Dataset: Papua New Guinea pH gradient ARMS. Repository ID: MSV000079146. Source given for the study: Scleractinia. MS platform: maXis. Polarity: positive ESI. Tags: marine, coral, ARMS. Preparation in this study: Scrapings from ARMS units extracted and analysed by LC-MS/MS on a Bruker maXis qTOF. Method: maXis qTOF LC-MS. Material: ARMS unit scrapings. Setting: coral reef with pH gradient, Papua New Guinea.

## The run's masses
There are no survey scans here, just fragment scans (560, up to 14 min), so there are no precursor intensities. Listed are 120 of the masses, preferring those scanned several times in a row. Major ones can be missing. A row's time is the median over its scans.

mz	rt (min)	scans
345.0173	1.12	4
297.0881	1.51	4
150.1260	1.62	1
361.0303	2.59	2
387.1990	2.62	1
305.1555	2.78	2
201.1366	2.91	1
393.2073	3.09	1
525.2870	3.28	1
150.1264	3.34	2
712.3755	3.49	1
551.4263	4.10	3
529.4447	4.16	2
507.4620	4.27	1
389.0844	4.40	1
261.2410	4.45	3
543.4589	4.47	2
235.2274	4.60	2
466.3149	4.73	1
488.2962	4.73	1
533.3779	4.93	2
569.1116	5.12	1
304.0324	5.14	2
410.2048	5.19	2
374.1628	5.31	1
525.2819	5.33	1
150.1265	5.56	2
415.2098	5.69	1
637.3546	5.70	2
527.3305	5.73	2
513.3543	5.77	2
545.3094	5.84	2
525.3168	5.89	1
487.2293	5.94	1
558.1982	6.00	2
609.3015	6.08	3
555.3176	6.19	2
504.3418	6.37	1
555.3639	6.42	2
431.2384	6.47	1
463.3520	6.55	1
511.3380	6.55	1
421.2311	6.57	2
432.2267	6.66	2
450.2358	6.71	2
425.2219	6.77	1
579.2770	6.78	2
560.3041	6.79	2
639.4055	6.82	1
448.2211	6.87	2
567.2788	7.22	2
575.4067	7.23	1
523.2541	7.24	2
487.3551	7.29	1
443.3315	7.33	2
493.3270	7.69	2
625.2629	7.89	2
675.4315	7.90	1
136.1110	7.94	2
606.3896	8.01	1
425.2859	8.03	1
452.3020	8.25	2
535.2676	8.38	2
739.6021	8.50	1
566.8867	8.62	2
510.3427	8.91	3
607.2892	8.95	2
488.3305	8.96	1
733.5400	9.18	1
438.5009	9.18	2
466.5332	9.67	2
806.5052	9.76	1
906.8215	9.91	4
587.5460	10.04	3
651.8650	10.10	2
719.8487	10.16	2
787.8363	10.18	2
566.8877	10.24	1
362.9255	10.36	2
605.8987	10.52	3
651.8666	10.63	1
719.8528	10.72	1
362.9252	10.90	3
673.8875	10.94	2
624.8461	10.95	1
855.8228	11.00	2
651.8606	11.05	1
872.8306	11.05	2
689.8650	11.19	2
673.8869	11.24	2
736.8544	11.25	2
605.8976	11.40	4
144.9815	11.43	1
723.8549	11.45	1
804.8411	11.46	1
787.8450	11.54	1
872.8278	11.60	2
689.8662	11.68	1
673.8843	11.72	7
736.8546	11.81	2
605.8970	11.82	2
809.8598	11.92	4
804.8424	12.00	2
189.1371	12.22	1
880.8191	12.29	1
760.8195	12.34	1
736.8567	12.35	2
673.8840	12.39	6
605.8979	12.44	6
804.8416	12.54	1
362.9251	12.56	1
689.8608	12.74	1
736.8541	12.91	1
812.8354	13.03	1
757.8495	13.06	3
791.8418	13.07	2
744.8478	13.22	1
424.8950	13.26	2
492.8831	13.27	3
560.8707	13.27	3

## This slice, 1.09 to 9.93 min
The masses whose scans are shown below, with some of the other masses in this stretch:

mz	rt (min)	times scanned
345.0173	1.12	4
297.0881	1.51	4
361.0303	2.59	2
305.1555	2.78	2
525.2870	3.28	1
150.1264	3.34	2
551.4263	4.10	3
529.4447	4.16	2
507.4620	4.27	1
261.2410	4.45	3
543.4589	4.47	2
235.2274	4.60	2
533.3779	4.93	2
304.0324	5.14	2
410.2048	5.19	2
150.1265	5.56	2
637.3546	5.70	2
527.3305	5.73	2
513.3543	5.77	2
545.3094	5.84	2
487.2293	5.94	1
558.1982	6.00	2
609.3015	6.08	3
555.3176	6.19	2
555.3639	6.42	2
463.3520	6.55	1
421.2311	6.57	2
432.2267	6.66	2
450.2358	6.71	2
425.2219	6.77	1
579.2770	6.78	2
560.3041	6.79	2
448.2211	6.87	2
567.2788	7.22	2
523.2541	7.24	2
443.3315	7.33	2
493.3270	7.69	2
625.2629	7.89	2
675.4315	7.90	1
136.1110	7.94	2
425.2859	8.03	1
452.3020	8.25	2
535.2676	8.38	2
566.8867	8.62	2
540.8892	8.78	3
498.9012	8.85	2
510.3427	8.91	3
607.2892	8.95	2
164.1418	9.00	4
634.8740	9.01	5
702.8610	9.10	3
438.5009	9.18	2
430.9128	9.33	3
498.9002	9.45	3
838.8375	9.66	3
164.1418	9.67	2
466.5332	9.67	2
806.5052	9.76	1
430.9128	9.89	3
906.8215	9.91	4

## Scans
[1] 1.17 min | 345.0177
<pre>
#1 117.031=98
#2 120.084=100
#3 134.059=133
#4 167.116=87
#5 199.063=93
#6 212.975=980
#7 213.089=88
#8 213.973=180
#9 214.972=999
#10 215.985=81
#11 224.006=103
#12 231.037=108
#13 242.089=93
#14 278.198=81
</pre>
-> Ion formula probably C11H14BrN4O4+.
Candidates for C11H13BrN4O4 [M+H]+, with the chance of each: Nc1ncnc2c1c(Br)cn2C1OC(CO)C(O)C1O 38%; Nc1ncnc2c1cc(Br)n2C1OC(CO)C(O)C1O 6%; Nc1ncc(Br)c2c1ncn2C1OC(CO)C(O)C1O 6%; something else 50%
Annotated peaks: 117.031: C3H5N2O3+; 134.059: C8H8NO+; 214.972: C8H8BrO2+ loss of C3H6N4O2; 224.006: C10H11BrN+ loss of CH3N3O4

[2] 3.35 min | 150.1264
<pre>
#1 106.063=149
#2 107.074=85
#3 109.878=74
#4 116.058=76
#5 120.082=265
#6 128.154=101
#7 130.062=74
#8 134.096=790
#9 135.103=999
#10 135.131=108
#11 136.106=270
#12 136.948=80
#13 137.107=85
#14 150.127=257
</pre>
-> Ion formula probably C10H16N+. This scan alone may not settle the call.
Annotated peaks: 120.082: C8H10N+ loss of C2H6; 134.096: C9H12N+ loss of CH4; 150.127: C10H16N+ precursor

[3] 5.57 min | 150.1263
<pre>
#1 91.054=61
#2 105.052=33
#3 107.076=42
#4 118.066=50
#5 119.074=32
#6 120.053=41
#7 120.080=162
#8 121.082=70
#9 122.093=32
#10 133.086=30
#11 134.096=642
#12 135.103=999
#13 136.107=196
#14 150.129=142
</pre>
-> The ion is C10H16N+. Class: Pyridines and derivatives. This scan alone may not settle the call.
Annotated peaks: 91.054: C7H7+ loss of C3H9N; 120.080: C8H10N+ loss of C2H6; 134.096: C9H12N+ loss of CH4; 150.129: C10H16N+ precursor

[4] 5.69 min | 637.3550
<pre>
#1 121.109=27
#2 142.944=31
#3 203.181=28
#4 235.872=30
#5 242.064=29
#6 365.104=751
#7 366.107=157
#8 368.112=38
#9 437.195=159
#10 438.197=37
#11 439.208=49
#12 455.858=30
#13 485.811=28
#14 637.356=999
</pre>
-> Ion formula probably C32H54NaO11+.
Annotated peaks: 437.195: C17H34NaO11+; 637.356: C32H54NaO11+ precursor

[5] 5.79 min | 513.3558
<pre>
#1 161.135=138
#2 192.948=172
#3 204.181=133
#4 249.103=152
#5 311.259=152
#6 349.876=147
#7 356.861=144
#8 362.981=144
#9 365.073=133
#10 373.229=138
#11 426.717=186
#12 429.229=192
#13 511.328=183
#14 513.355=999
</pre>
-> Ion formula probably C30H50NaO5+. Some main peaks are unassigned, so the spectrum may be mixed.

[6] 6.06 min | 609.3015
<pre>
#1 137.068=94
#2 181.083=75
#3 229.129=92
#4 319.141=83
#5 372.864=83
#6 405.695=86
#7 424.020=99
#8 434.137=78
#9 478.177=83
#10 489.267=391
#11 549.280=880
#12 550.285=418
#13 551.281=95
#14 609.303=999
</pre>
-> Ion formula probably C33H46NaO9+. This scan alone may not settle the call.
Annotated peaks: 181.083: C8H14NaO3+; 489.267: C31H37O5+; 549.280: C31H42NaO7+ loss of C2H4O2; 609.303: C33H46NaO9+ precursor

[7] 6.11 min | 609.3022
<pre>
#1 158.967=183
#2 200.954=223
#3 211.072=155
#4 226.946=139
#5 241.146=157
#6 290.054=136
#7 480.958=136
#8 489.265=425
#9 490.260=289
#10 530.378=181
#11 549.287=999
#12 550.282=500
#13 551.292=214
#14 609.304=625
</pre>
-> Ion formula probably C33H46NaO9+. This scan alone may not settle the call.

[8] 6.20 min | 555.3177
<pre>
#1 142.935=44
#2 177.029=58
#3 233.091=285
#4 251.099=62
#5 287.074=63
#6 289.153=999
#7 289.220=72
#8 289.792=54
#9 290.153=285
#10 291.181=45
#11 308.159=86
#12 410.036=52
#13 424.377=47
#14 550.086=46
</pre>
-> The ion is C24H54NaO8P2+. This scan alone may not settle the call.

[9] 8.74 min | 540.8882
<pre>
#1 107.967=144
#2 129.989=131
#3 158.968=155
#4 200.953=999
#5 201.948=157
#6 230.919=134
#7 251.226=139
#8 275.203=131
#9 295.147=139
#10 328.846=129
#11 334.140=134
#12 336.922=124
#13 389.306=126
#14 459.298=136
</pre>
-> Reads as inorganic or metal-containing ion. This scan alone may not settle the call.

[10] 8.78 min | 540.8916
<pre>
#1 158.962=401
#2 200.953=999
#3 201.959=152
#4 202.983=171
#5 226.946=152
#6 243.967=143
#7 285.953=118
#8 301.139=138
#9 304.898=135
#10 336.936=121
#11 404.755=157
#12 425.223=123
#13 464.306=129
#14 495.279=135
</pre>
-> Reads as inorganic or metal-containing ion. This scan alone may not settle the call.

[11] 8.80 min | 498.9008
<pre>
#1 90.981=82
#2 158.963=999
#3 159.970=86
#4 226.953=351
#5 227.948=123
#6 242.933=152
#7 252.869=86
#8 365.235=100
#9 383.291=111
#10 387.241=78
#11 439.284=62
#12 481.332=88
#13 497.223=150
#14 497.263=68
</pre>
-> Reads as salt cluster ion.

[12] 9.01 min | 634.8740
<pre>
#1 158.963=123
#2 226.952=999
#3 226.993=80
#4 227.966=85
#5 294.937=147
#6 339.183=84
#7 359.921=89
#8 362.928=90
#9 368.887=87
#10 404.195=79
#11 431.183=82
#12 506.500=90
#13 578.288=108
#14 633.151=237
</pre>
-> Reads as salt cluster ion. This scan alone may not settle the call.

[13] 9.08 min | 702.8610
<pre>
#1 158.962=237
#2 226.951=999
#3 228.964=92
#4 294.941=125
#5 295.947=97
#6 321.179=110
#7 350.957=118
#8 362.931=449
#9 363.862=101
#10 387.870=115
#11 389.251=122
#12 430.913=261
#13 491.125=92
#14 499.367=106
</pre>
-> Reads as salt cluster ion. This scan alone may not settle the call.

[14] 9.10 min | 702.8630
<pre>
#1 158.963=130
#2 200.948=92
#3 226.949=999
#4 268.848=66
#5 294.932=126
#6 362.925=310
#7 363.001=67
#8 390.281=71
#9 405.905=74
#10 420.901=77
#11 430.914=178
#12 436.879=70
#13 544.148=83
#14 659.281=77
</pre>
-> Reads as salt cluster ion. This scan alone may not settle the call.

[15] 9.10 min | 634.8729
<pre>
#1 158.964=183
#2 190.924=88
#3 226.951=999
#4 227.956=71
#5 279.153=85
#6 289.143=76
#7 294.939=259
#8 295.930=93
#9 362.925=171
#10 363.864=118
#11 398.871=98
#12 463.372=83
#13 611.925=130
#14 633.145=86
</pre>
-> Reads as salt cluster ion. This scan alone may not settle the call.

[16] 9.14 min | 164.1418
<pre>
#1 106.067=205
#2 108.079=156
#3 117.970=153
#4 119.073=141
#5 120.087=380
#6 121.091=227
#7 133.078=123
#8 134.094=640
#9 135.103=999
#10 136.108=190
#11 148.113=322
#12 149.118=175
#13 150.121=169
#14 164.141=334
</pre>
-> Likely formula C11H17N ([M+H]+, ion C11H18N+).

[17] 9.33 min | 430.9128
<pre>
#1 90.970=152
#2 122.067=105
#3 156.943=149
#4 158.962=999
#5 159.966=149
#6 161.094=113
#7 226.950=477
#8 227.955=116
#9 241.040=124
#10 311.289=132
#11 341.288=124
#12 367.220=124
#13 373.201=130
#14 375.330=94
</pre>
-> Reads as salt cluster ion. This scan alone may not settle the call.

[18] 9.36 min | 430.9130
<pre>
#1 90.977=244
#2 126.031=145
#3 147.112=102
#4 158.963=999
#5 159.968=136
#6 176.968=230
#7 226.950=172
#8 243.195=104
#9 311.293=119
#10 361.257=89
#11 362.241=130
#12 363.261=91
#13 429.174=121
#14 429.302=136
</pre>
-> Reads as salt cluster ion. This scan alone may not settle the call.

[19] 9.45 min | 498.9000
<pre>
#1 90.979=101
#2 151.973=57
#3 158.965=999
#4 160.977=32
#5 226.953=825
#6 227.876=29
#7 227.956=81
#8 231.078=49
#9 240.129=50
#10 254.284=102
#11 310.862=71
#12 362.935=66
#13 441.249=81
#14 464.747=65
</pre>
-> Reads as salt cluster ion.

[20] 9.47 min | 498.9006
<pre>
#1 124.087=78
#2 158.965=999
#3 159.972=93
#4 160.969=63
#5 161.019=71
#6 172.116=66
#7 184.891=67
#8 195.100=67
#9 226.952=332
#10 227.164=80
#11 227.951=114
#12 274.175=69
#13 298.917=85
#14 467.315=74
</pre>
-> Reads as salt cluster ion. This scan alone may not settle the call.

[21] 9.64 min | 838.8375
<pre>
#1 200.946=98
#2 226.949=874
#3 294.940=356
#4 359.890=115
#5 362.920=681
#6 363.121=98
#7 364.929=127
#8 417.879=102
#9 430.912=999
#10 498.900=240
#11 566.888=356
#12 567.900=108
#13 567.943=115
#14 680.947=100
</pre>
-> Reads as salt cluster ion. This scan alone may not settle the call.

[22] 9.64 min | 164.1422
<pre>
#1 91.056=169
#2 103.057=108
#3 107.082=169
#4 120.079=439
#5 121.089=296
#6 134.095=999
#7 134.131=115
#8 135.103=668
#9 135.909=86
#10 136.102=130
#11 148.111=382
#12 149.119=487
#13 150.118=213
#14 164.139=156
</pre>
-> Likely formula C11H17N ([M+H]+, ion C11H18N+).
Annotated peaks: 120.079: C8H10N+ loss of C3H8; 134.095: C9H12N+ loss of C2H6; 148.111: C10H14N+ loss of CH4

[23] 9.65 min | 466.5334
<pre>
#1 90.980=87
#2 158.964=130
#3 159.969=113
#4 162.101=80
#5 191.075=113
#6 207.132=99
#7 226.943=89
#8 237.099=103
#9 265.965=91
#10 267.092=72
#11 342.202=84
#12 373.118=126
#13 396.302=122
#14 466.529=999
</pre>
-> Ion formula probably C32H68N+. This scan alone may not settle the call.

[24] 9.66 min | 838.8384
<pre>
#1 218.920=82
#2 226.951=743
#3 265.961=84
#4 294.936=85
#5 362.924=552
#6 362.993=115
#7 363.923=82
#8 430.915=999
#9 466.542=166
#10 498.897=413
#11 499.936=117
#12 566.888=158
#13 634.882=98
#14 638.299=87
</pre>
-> Reads as salt cluster ion. This scan alone may not settle the call.

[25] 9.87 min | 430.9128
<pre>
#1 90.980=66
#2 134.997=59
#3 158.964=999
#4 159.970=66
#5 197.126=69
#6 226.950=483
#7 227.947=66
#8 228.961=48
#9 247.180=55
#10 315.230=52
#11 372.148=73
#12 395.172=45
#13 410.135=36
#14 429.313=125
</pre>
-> Reads as salt cluster ion.

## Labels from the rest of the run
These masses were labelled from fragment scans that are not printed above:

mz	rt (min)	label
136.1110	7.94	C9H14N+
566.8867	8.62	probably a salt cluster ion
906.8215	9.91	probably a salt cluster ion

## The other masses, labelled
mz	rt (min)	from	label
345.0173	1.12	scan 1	tentatively C11H14BrN4O4+
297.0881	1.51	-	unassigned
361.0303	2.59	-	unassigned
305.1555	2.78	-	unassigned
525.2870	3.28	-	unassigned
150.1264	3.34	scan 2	tentatively C10H16N+
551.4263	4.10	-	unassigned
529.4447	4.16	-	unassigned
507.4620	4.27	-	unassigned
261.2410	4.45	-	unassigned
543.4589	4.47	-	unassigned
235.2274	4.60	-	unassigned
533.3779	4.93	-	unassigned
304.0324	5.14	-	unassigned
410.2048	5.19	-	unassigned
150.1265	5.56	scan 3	probably C10H16N+
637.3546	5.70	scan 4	tentatively C32H54NaO11+
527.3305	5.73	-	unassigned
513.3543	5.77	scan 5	tentatively C30H50NaO5+ (the spectrum may be mixed)
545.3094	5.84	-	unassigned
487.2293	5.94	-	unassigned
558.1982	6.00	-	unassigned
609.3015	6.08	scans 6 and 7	tentatively C33H46NaO9+
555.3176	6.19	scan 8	probably C24H54NaO8P2+
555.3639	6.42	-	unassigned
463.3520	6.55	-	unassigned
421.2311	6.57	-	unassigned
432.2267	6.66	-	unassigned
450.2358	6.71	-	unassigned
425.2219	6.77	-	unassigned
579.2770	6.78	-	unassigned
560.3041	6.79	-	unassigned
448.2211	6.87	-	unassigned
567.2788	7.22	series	likely a PEG-type polymer or detergent, one of a series with steps of C2H4O
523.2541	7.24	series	likely a PEG-type polymer or detergent, one of a series with steps of C2H4O
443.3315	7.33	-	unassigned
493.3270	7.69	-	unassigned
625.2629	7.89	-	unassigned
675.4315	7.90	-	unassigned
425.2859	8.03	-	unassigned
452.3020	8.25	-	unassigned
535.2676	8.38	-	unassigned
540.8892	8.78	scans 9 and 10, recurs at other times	probably an inorganic or metal-containing ion (perhaps background, or a peak's tail)
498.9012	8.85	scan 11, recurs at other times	probably a salt cluster ion (perhaps background, or a peak's tail)
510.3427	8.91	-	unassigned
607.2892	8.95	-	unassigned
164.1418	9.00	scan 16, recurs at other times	probably C11H17N [M+H]+ (perhaps background, or a peak's tail)
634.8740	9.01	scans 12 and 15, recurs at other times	probably a salt cluster ion (perhaps background, or a peak's tail)
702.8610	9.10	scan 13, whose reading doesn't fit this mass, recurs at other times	unassigned (perhaps background, or a peak's tail)
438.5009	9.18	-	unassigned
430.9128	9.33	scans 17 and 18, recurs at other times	probably a salt cluster ion (perhaps background, or a peak's tail)
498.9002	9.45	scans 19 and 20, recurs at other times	probably a salt cluster ion (perhaps background, or a peak's tail)
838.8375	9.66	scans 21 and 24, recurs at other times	probably a salt cluster ion (perhaps background, or a peak's tail)
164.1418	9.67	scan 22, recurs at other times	probably C11H17N [M+H]+ (perhaps background, or a peak's tail)
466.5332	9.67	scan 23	tentatively C32H68N+
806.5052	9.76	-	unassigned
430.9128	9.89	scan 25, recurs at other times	probably a salt cluster ion (perhaps background, or a peak's tail)